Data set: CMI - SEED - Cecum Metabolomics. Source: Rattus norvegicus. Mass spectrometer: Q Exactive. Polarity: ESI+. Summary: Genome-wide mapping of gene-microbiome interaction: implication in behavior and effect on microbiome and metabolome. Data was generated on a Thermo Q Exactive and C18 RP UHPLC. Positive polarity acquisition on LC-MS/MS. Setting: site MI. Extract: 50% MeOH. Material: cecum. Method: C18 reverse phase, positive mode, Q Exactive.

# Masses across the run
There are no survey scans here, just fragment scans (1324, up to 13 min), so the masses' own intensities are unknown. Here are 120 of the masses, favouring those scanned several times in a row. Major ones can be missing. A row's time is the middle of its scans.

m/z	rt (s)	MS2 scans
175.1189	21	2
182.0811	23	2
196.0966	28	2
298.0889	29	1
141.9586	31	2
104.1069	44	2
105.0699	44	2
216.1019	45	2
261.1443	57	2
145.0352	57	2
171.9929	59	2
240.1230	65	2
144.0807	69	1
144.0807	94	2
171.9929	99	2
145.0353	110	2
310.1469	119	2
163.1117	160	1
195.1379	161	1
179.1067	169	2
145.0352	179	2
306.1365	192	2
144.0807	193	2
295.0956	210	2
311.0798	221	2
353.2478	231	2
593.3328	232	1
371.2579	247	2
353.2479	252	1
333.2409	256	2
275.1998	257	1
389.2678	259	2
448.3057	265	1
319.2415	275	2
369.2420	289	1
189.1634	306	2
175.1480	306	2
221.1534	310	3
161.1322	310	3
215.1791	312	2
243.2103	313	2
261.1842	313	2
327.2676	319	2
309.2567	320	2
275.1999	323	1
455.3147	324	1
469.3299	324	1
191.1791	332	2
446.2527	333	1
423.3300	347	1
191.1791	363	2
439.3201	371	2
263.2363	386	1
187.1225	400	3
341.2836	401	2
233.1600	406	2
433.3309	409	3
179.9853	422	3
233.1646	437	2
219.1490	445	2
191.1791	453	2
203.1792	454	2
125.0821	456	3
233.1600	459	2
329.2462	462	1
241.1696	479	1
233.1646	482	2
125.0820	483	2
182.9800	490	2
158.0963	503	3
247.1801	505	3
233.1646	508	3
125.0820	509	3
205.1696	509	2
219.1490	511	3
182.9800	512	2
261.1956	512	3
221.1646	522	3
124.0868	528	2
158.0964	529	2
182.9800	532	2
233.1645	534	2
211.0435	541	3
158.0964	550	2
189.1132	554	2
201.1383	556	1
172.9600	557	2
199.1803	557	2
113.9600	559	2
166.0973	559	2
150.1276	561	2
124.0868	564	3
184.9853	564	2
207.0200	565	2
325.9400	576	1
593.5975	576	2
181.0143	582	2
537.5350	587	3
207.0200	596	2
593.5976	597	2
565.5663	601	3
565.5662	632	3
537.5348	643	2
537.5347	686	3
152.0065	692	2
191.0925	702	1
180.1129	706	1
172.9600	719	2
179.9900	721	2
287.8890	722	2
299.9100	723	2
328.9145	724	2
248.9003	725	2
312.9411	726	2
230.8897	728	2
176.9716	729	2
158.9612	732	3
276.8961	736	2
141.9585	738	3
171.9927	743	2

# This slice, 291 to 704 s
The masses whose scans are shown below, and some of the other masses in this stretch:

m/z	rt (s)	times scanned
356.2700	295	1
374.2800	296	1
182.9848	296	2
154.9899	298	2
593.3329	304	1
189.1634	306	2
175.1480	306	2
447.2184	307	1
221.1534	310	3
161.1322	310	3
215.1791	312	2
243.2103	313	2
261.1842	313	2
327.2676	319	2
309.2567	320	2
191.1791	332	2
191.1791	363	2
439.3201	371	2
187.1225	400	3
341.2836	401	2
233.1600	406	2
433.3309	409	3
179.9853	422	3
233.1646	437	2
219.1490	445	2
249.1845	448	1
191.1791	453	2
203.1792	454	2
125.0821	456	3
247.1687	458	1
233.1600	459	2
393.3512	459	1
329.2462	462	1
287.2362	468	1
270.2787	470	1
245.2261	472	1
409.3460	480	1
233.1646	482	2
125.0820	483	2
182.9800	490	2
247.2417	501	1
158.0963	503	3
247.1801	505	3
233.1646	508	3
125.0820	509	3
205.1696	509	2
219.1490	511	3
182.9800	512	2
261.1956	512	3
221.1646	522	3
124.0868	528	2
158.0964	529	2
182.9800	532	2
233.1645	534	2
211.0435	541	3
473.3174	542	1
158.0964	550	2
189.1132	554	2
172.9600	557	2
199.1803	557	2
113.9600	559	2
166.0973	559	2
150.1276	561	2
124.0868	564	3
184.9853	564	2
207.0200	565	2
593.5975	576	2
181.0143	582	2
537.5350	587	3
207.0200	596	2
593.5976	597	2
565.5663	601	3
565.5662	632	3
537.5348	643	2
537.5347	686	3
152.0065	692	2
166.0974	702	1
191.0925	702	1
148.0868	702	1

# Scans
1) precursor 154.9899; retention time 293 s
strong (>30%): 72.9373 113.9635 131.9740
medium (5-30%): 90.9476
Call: Likely inorganic or metal-containing ion.

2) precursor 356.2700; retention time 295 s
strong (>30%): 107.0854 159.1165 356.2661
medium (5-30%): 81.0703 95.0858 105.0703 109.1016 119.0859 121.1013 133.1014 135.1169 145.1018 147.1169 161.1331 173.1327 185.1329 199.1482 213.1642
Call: Fragments with one fitting formula: 173.1327 C13H17+, 159.1165 C12H15+, 147.1169 C11H15+, 135.1169 C10H15+, 133.1014 C10H13+, 121.1013 C9H13+, 119.0859 C9H11+, 109.1016 C8H13+, 107.0854 C8H11+, 105.0703 C8H9+, 95.0858 C7H11+, 81.0703 C6H9+. Candidate ion formulas, none certain: C22H34N3O+ 0.17.

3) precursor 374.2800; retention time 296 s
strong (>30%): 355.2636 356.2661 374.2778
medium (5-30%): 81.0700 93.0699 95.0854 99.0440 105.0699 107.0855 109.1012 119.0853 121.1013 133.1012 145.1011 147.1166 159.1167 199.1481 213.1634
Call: Fragments with one fitting formula: 159.1167 C12H15+, 147.1166 C11H15+, 145.1011 C11H13+, 133.1012 C10H13+, 121.1013 C9H13+, 119.0853 C9H11+, 109.1012 C8H13+, 107.0855 C8H11+, 105.0699 C8H9+, 99.0440 C5H7O2+, 95.0854 C7H11+, 93.0699 C7H9+, 81.0700 C6H9+.

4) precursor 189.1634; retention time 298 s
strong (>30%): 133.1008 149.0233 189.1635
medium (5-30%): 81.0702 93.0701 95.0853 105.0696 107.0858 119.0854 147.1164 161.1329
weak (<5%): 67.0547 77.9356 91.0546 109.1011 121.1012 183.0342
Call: Ion formula C14H21+; adduct and structure open.
Structure candidates for C14H22O [M+H-H2O]+, most likely first:
  0.09 C=C(C)C1CCC2(C)CCC(O)C=C2C1
  0.03 CC1(O)CCC2C=CCC3C(C21)C3(C)C (in silico)
  0.03 CC1=CC2(C=CC(C)O2)C(C(C)C)CC1
  0.85 not listed
Peak formulas, by exact mass:
  67.0547 = C5H7+
  81.0702 = C6H9+
  91.0546 = C7H7+ loss of C7H14
  93.0701 = C7H9+ loss of C7H12
  95.0853 = C7H11+ loss of C7H10
  105.0696 = C8H9+ loss of C6H12
  107.0858 = C8H11+ loss of C6H10
  109.1011 = C8H13+ loss of C6H8
  119.0854 = C9H11+ loss of C5H10
  121.1012 = C9H13+ loss of C5H8
  133.1008 = C10H13+ loss of C4H8
  147.1164 = C11H15+ loss of C3H6
  161.1329 = C12H17+ loss of C2H4
  189.1635 = C14H21+ precursor

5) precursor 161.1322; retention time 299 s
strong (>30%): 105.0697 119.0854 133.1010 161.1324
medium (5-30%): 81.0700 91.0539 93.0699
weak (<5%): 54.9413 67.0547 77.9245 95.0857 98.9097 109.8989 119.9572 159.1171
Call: Ion formula C12H17+; adduct and structure open.
Peak formulas, by exact mass:
  67.0547 = C5H7+ loss of C7H10
  81.0700 = C6H9+ loss of C6H8
  91.0539 = C7H7+ loss of C5H10
  93.0699 = C7H9+ loss of C5H8
  95.0857 = C7H11+ loss of C5H6
  105.0697 = C8H9+ loss of C4H8
  119.0854 = C9H11+ loss of C3H6
  133.1010 = C10H13+ loss of C2H4
  161.1324 = C12H17+ precursor

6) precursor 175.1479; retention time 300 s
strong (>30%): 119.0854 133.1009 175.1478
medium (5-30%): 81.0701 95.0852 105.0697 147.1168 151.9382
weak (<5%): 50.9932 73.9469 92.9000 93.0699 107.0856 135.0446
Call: Ion formula C13H19+; adduct and structure open.
Peak formulas, by exact mass:
  81.0701 = C6H9+ loss of C7H10
  93.0699 = C7H9+ loss of C6H10
  95.0852 = C7H11+ loss of C6H8
  105.0697 = C8H9+ loss of C5H10
  107.0856 = C8H11+ loss of C5H8
  119.0854 = C9H11+ loss of C4H8
  133.1009 = C10H13+ loss of C3H6
  147.1168 = C11H15+ loss of C2H4
  175.1478 = C13H19+ precursor

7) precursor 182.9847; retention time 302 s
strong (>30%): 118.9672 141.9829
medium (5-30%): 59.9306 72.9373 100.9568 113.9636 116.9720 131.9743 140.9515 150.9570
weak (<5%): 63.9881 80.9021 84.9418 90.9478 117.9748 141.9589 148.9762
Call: Likely inorganic or metal-containing ion.

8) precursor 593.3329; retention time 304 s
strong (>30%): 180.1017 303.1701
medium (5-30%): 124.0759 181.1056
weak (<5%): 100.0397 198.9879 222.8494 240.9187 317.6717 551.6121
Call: Tentatively Urobilinogen, CCC1=C(C)C(Cc2[nH]c(Cc3[nH]c(CC4NC(=O)C(C)=C4CC)c(C)c3CCC(=O)O)c(CCC(=O)O)c2C)NC1=O (C33H44N4O6, [M+H]+).
Structure candidates for C33H44N4O6 [M+H]+, most likely first:
  0.61 Urobilinogen, CCC1=C(C)C(Cc2[nH]c(Cc3[nH]c(CC4NC(=O)C(C)=C4CC)c(C)c3CCC(=O)O)c(CCC(=O)O)c2C)NC1=O
  0.06 CCC1=C(C)C(Cc2[nH]c(Cc3[nH]c(CC4NC(=O)C(CC)=C4C)c(C)c3CCC(=O)O)c(CCC(=O)O)c2C)NC1=O
  0.33 not listed
Peak formulas, by exact mass:
  124.0759 = C7H10NO+
  180.1017 = C10H14NO2+
  303.1701 = C17H23N2O3+

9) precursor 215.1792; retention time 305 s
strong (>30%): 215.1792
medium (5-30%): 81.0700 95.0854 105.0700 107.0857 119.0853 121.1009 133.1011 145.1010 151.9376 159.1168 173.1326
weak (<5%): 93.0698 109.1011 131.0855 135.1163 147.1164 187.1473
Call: Ion formula C16H23+; adduct and structure open.
Peak formulas, by exact mass:
  81.0700 = C6H9+
  93.0698 = C7H9+
  95.0854 = C7H11+
  105.0700 = C8H9+
  107.0857 = C8H11+
  109.1011 = C8H13+
  119.0853 = C9H11+ loss of C7H12
  121.1009 = C9H13+ loss of C7H10
  131.0855 = C10H11+ loss of C6H12
  133.1011 = C10H13+ loss of C6H10
  135.1163 = C10H15+ loss of C6H8
  145.1010 = C11H13+ loss of C5H10
  147.1164 = C11H15+ loss of C5H8
  159.1168 = C12H15+ loss of C4H8
  173.1326 = C13H17+ loss of C3H6
  187.1473 = C14H19+ loss of C2H4
  215.1792 = C16H23+ precursor

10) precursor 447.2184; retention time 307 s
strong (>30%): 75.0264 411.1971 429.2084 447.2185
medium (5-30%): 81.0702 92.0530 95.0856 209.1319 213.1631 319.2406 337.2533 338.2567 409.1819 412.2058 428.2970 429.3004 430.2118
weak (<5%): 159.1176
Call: Precursor loses H2O to 429.2084, 2 H2O to 411.1971. Fragments with one fitting formula: 95.0856 C7H11+, 81.0702 C6H9+. Candidate ion formulas, none certain: C25H35O5S+ 0.19.

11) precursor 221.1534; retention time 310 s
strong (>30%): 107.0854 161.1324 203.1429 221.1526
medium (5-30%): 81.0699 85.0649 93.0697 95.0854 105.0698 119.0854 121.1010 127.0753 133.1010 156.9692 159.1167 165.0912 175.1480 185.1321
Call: Ion formula C14H21O2+; adduct and structure open.
Peak formulas, by exact mass:
  81.0699 = C6H9+
  85.0649 = C5H9O+
  93.0697 = C7H9+
  95.0854 = C7H11+
  105.0698 = C8H9+
  107.0854 = C8H11+
  119.0854 = C9H11+
  121.1010 = C9H13+
  127.0753 = C7H11O2+ loss of C7H10
  133.1010 = C10H13+ loss of C4H8O2
  159.1167 = C12H15+ loss of C2H6O2
  161.1324 = C12H17+ loss of C2H4O2
  165.0912 = C10H13O2+ loss of C4H8
  175.1480 = C13H19+ loss of CH2O2
  185.1321 = C14H17+ loss of 2 H2O
  203.1429 = C14H19O+ loss of H2O
  221.1526 = C14H21O2+ precursor

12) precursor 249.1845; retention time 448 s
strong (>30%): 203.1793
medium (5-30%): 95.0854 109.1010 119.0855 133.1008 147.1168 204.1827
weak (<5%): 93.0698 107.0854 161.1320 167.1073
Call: Ion C16H25O2+, likely [M+H]+ of C16H24O2; structure open.
Structure candidates for C16H24O2 [M+H]+, most likely first:
  0.06 CC1(C)CCCC2(C)C3CCOC(=O)C3=CCC12
  0.04 CC1=CCC2C(C)(C)CCCC23C(=O)OCCC13
  0.03 CC(C)C1CCC2(C)C(C)CC=C3C(=O)OC1C32
  0.87 not listed
Peak formulas, by exact mass:
  93.0698 = C7H9+
  95.0854 = C7H11+
  109.1010 = C8H13+
  119.0855 = C9H11+
  133.1008 = C10H13+
  147.1168 = C11H15+
  161.1320 = C12H17+ loss of C4H8O2
  167.1073 = C10H15O2+ loss of C6H10
  203.1793 = C15H23+ loss of CH2O2

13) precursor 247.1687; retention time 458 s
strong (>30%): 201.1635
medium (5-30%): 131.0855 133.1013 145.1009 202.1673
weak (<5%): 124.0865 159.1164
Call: Ion formula C16H23O2+; adduct and structure open.
Peak formulas, by exact mass:
  131.0855 = C10H11+
  133.1013 = C10H13+
  145.1009 = C11H13+
  159.1164 = C12H15+ loss of C4H8O2
  201.1635 = C15H21+ loss of CH2O2

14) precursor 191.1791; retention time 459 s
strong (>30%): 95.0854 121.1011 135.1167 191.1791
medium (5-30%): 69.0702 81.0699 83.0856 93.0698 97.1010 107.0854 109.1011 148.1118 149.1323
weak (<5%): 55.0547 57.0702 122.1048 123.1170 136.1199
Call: Ion formula C14H23+; adduct and structure open.
Peak formulas, by exact mass:
  55.0547 = C4H7+
  57.0702 = C4H9+
  69.0702 = C5H9+
  81.0699 = C6H9+
  83.0856 = C6H11+
  93.0698 = C7H9+ loss of C7H14
  95.0854 = C7H11+ loss of C7H12
  97.1010 = C7H13+ loss of C7H10
  107.0854 = C8H11+ loss of C6H12
  109.1011 = C8H13+ loss of C6H10
  121.1011 = C9H13+ loss of C5H10
  123.1170 = C9H15+ loss of C5H8
  135.1167 = C10H15+ loss of C4H8
  149.1323 = C11H17+ loss of C3H6
  191.1791 = C14H23+ precursor

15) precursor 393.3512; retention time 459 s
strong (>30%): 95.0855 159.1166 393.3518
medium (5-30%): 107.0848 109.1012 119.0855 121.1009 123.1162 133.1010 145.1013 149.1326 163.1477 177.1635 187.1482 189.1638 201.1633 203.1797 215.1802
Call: Ion formula C29H45+; adduct and structure open.
Peak formulas, by exact mass:
  95.0855 = C7H11+
  107.0848 = C8H11+
  109.1012 = C8H13+
  119.0855 = C9H11+
  121.1009 = C9H13+
  123.1162 = C9H15+
  133.1010 = C10H13+
  145.1013 = C11H13+
  149.1326 = C11H17+
  159.1166 = C12H15+
  163.1477 = C12H19+
  177.1635 = C13H21+
  187.1482 = C14H19+
  189.1638 = C14H21+
  201.1633 = C15H21+
  203.1797 = C15H23+
  215.1802 = C16H23+
  393.3518 = C29H45+ precursor

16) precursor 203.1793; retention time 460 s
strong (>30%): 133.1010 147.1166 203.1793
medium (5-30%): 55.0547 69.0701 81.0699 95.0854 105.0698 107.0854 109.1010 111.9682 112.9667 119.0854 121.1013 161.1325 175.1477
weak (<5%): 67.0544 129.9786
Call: Ion formula C15H23+; adduct and structure open.
Peak formulas, by exact mass:
  55.0547 = C4H7+
  67.0544 = C5H7+
  69.0701 = C5H9+
  81.0699 = C6H9+
  95.0854 = C7H11+
  105.0698 = C8H9+ loss of C7H14
  107.0854 = C8H11+ loss of C7H12
  109.1010 = C8H13+ loss of C7H10
  119.0854 = C9H11+ loss of C6H12
  121.1013 = C9H13+ loss of C6H10
  133.1010 = C10H13+ loss of C5H10
  147.1166 = C11H15+ loss of C4H8
  161.1325 = C12H17+ loss of C3H6
  175.1477 = C13H19+ loss of C2H4
  203.1793 = C15H23+ precursor

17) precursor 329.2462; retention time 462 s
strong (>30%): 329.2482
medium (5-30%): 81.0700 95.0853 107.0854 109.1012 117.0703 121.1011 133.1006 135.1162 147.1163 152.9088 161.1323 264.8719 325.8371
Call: Ion formula C22H33O2+; adduct and structure open.
Peak formulas, by exact mass:
  81.0700 = C6H9+
  95.0853 = C7H11+
  107.0854 = C8H11+
  109.1012 = C8H13+
  117.0703 = C9H9+
  121.1011 = C9H13+
  133.1006 = C10H13+
  135.1162 = C10H15+
  147.1163 = C11H15+
  161.1323 = C12H17+
  329.2482 = C22H33O2+ precursor

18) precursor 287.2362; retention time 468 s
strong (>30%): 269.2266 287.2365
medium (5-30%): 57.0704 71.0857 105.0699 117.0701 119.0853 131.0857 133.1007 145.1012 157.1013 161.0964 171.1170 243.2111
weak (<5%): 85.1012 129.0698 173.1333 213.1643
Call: Ion formula C20H31O+; adduct and structure open.
Peak formulas, by exact mass:
  57.0704 = C4H9+
  71.0857 = C5H11+
  85.1012 = C6H13+
  105.0699 = C8H9+
  117.0701 = C9H9+
  119.0853 = C9H11+
  129.0698 = C10H9+
  131.0857 = C10H11+
  133.1007 = C10H13+
  145.1012 = C11H13+
  157.1013 = C12H13+
  161.0964 = C11H13O+
  171.1170 = C13H15+
  173.1333 = C13H17+
  213.1643 = C16H21+ loss of C4H10O
  243.2111 = C18H27+ loss of C2H4O
  269.2266 = C20H29+ loss of H2O
  287.2365 = C20H31O+ precursor

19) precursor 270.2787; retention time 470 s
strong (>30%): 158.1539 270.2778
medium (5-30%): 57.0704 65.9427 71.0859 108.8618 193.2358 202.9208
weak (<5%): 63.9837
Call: Ion C17H36NO+, likely [M+H]+ of C17H35NO; structure open.
Structure candidates for C17H35NO [M+H]+, most likely first:
  0.28 N,N-bis(2-ethylhexyl)formamide, CCCCC(CC)CN(C=O)CC(CC)CCCC
  0.06 N,N-dioctylformamide, CCCCCCCCN(C=O)CCCCCCCC
  0.04 N-octylnonanamide, CCCCCCCCNC(=O)CCCCCCCC
  0.62 not listed
Peak formulas, by exact mass:
  57.0704 = C4H9+
  71.0859 = C5H11+
  158.1539 = C9H20NO+
  270.2778 = C17H36NO+ precursor

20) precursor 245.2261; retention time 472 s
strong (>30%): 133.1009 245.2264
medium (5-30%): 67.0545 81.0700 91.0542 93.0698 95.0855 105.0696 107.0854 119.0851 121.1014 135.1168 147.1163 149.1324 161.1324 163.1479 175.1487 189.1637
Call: Ion formula C18H29+; adduct and structure open.
Peak formulas, by exact mass:
  67.0545 = C5H7+
  81.0700 = C6H9+
  91.0542 = C7H7+
  93.0698 = C7H9+
  95.0855 = C7H11+
  105.0696 = C8H9+
  107.0854 = C8H11+
  119.0851 = C9H11+
  121.1014 = C9H13+
  133.1009 = C10H13+
  135.1168 = C10H15+
  147.1163 = C11H15+ loss of C7H14
  149.1324 = C11H17+ loss of C7H12
  161.1324 = C12H17+ loss of C6H12
  163.1479 = C12H19+ loss of C6H10
  175.1487 = C13H19+ loss of C5H10
  189.1637 = C14H21+ loss of C4H8
  245.2264 = C18H29+ precursor

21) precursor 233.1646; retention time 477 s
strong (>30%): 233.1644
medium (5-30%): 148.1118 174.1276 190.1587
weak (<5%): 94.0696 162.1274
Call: Ion formula C14H21N2O+; adduct and structure open.
Peak formulas, by exact mass:
  148.1118 = C10H14N+ loss of C4H7NO
  162.1274 = C11H16N+ loss of C3H5NO
  174.1276 = C12H16N+ loss of C2H5NO
  190.1587 = C13H20N+ loss of HNCO
  233.1644 = C14H21N2O+ precursor

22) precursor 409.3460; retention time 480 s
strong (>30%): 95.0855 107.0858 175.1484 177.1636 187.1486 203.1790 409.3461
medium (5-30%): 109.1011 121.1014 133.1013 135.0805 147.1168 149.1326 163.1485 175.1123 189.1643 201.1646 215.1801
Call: Ion formula C29H45O+; adduct and structure open.
Peak formulas, by exact mass:
  95.0855 = C7H11+
  107.0858 = C8H11+
  109.1011 = C8H13+
  121.1014 = C9H13+
  133.1013 = C10H13+
  135.0805 = C9H11O+
  147.1168 = C11H15+
  149.1326 = C11H17+
  163.1485 = C12H19+
  175.1123 = C12H15O+
  175.1484 = C13H19+
  177.1636 = C13H21+
  187.1486 = C14H19+
  189.1643 = C14H21+
  201.1646 = C15H21+
  203.1790 = C15H23+
  215.1801 = C16H23+
  409.3461 = C29H45O+ precursor

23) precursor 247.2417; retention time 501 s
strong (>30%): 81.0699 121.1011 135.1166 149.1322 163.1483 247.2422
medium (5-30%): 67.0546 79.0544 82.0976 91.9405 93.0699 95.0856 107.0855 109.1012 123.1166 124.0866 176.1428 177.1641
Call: Ion formula C18H31+; adduct and structure open.
Peak formulas, by exact mass:
  67.0546 = C5H7+
  79.0544 = C6H7+
  81.0699 = C6H9+
  93.0699 = C7H9+
  95.0856 = C7H11+
  107.0855 = C8H11+
  109.1012 = C8H13+
  121.1011 = C9H13+
  123.1166 = C9H15+
  135.1166 = C10H15+
  149.1322 = C11H17+ loss of C7H14
  163.1483 = C12H19+ loss of C6H12
  177.1641 = C13H21+ loss of C5H10
  247.2422 = C18H31+ precursor

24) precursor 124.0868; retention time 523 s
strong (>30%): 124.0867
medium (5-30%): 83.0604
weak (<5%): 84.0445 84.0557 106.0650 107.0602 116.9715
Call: Ion formula C6H10N3+; adduct and structure open. Class: Diazines.
Peak formulas, by exact mass:
  83.0604 = C4H7N2+ loss of C2H3N
  84.0557 = C3H6N3+ loss of C3H4
  107.0602 = C6H7N2+ loss of NH3
  124.0867 = C6H10N3+ precursor

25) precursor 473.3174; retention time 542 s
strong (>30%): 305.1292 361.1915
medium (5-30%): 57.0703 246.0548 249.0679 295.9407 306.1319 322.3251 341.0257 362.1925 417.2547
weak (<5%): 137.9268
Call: Ion C29H46O3P+, likely [M+H]+ of C29H45O3P; structure open.
Structure candidates for C29H45O3P [M+H]+, most likely first:
  0.25 CC(C)(C)c1ccc(OP(C)(=O)Oc2ccc(C(C)(C)C)cc2C(C)(C)C)c(C(C)(C)C)c1
  0.14 bis(2,4-ditert-butylphenyl) methyl phosphite, COP(Oc1ccc(C(C)(C)C)cc1C(C)(C)C)Oc1ccc(C(C)(C)C)cc1C(C)(C)C
  0.11 Cc1cc(C(C)(C)C)c(OP(O)Oc2ccc(C(C)(C)C)cc2C(C)(C)C)c(C(C)(C)C)c1
  0.50 not listed
Peak formulas, by exact mass:
  57.0703 = C4H9+
  249.0679 = C13H14O3P+
  305.1292 = C17H22O3P+
  361.1915 = C21H30O3P+
  417.2547 = C25H38O3P+ loss of C4H8

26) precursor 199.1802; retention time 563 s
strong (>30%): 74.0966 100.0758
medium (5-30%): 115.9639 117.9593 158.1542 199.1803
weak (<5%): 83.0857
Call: Ion C11H23N2O+, likely [M+H]+ of C11H22N2O; structure open.
Structure candidates for C11H22N2O [M+H]+, most likely first:
  0.35 3-cyclohexyl-1,1-diethylurea, CCN(CC)C(=O)NC1CCCCC1
  0.65 not listed
Peak formulas, by exact mass:
  74.0966 = C4H12N+
  83.0857 = C6H11+
  100.0758 = C5H10NO+ loss of C6H13N
  158.1542 = C9H20NO+ loss of C2H3N
  199.1803 = C11H23N2O+ precursor

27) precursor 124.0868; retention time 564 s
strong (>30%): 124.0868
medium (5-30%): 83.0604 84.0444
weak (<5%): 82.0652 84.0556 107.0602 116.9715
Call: Ion formula C6H10N3+; adduct and structure open.
Peak formulas, by exact mass:
  82.0652 = C5H8N+ loss of CH2N2
  83.0604 = C4H7N2+ loss of C2H3N
  84.0556 = C3H6N3+ loss of C3H4
  107.0602 = C6H7N2+ loss of NH3
  124.0868 = C6H10N3+ precursor

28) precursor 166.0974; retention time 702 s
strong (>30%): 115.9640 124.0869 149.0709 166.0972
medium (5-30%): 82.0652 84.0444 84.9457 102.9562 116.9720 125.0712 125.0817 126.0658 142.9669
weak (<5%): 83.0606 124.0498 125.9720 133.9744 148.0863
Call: Ion formula C8H12N3O+; adduct and structure open.
Peak formulas, by exact mass:
  82.0652 = C5H8N+ loss of C3H4N2O
  83.0606 = C4H7N2+ loss of C4H5NO
  84.0444 = C4H6NO+ loss of C4H6N2
  124.0498 = C5H6N3O+ loss of C3H6
  124.0869 = C6H10N3+ loss of C2H2O
  125.0712 = C6H9N2O+ loss of C2H3N
  126.0658 = C5H8N3O+ loss of C3H4
  148.0863 = C8H10N3+ loss of H2O
  149.0709 = C8H9N2O+ loss of NH3
  166.0972 = C8H12N3O+ precursor

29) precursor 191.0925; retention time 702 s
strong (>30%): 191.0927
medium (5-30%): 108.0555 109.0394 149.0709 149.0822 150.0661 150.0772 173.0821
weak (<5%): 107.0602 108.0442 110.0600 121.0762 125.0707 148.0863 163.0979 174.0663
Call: Ion formula C9H11N4O+; adduct and structure open.
Peak formulas, by exact mass:
  107.0602 = C6H7N2+ loss of C3H4N2O
  108.0442 = C6H6NO+ loss of C3H5N3
  108.0555 = C5H6N3+ loss of C4H5NO
  109.0394 = C5H5N2O+ loss of C4H6N2
  121.0762 = C7H9N2+ loss of C2H2N2O
  125.0707 = C6H9N2O+ loss of C3H2N2
  148.0863 = C8H10N3+ loss of HNCO
  149.0709 = C8H9N2O+ loss of CH2N2
  149.0822 = C7H9N4+ loss of C2H2O
  150.0661 = C7H8N3O+ loss of C2H3N
  163.0979 = C8H11N4+ loss of CO
  173.0821 = C9H9N4+ loss of H2O
  174.0663 = C9H8N3O+ loss of NH3
  191.0927 = C9H11N4O+ precursor

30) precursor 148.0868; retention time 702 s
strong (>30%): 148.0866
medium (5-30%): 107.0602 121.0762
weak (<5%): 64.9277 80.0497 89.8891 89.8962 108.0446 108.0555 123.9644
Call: Ion formula C8H10N3+; adduct and structure open. May be an in-source fragment.
Peak formulas, by exact mass:
  80.0497 = C5H6N+ loss of C3H4N2
  107.0602 = C6H7N2+ loss of C2H3N
  108.0555 = C5H6N3+ loss of C3H4
  121.0762 = C7H9N2+ loss of HCN
  148.0866 = C8H10N3+ precursor

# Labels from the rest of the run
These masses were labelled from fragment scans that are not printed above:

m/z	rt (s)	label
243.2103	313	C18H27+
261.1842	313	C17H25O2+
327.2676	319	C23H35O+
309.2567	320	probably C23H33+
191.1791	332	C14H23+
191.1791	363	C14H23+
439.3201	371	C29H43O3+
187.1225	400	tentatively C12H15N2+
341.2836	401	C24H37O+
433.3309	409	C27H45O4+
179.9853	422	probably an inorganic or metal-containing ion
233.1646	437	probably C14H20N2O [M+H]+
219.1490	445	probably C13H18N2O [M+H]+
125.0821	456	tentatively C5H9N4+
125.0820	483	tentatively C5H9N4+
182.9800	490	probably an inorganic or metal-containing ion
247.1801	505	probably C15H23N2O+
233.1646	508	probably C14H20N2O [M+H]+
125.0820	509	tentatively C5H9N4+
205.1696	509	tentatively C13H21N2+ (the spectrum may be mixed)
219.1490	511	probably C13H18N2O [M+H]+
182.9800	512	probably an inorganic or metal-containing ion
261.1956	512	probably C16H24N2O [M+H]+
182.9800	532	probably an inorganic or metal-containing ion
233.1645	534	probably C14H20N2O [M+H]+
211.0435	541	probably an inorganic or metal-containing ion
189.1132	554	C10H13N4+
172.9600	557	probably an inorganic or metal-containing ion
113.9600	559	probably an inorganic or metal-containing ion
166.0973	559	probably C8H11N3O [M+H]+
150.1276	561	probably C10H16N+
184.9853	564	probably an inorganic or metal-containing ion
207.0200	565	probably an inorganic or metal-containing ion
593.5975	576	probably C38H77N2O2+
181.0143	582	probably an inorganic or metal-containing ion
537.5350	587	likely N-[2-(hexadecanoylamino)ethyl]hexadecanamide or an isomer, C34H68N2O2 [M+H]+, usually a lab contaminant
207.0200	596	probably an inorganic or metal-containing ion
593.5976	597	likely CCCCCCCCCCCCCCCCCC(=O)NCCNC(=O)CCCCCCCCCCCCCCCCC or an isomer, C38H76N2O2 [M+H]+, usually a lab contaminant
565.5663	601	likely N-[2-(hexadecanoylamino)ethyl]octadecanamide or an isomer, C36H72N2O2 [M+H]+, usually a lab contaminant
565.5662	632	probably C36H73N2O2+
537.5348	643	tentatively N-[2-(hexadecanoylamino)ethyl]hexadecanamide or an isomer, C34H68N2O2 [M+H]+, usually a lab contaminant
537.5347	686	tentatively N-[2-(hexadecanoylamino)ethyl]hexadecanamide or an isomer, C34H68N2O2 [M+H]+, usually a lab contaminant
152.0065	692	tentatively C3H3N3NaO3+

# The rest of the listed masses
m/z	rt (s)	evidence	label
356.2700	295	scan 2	unknown
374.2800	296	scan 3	unknown
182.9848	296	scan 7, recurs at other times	probably an inorganic or metal-containing ion (perhaps background, or a peak's tail)
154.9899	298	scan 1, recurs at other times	probably an inorganic or metal-containing ion (perhaps background, or a peak's tail)
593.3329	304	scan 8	tentatively Urobilinogen, C33H44N4O6 [M+H]+
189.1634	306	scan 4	C14H21+
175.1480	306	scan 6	C13H19+
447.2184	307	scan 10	unknown
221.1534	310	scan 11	C14H21O2+
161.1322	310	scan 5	C12H17+
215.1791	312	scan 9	C16H23+
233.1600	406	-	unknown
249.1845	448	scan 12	probably C16H24O2 [M+H]+
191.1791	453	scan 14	C14H23+
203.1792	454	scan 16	C15H23+
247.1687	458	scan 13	C16H23O2+
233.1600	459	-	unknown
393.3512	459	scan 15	C29H45+
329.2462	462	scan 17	C22H33O2+
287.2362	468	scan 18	C20H31O+
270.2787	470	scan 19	probably C17H35NO [M+H]+
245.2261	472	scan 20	C18H29+
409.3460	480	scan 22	C29H45O+
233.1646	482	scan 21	C14H21N2O+
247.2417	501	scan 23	C18H31+
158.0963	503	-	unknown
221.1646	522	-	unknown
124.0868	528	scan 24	C6H10N3+
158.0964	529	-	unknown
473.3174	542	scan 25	probably C29H45O3P [M+H]+
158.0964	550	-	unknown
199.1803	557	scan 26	probably C11H22N2O [M+H]+
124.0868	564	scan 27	C6H10N3+
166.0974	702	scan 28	C8H12N3O+
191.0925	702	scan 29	C9H11N4O+
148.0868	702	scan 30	C8H10N3+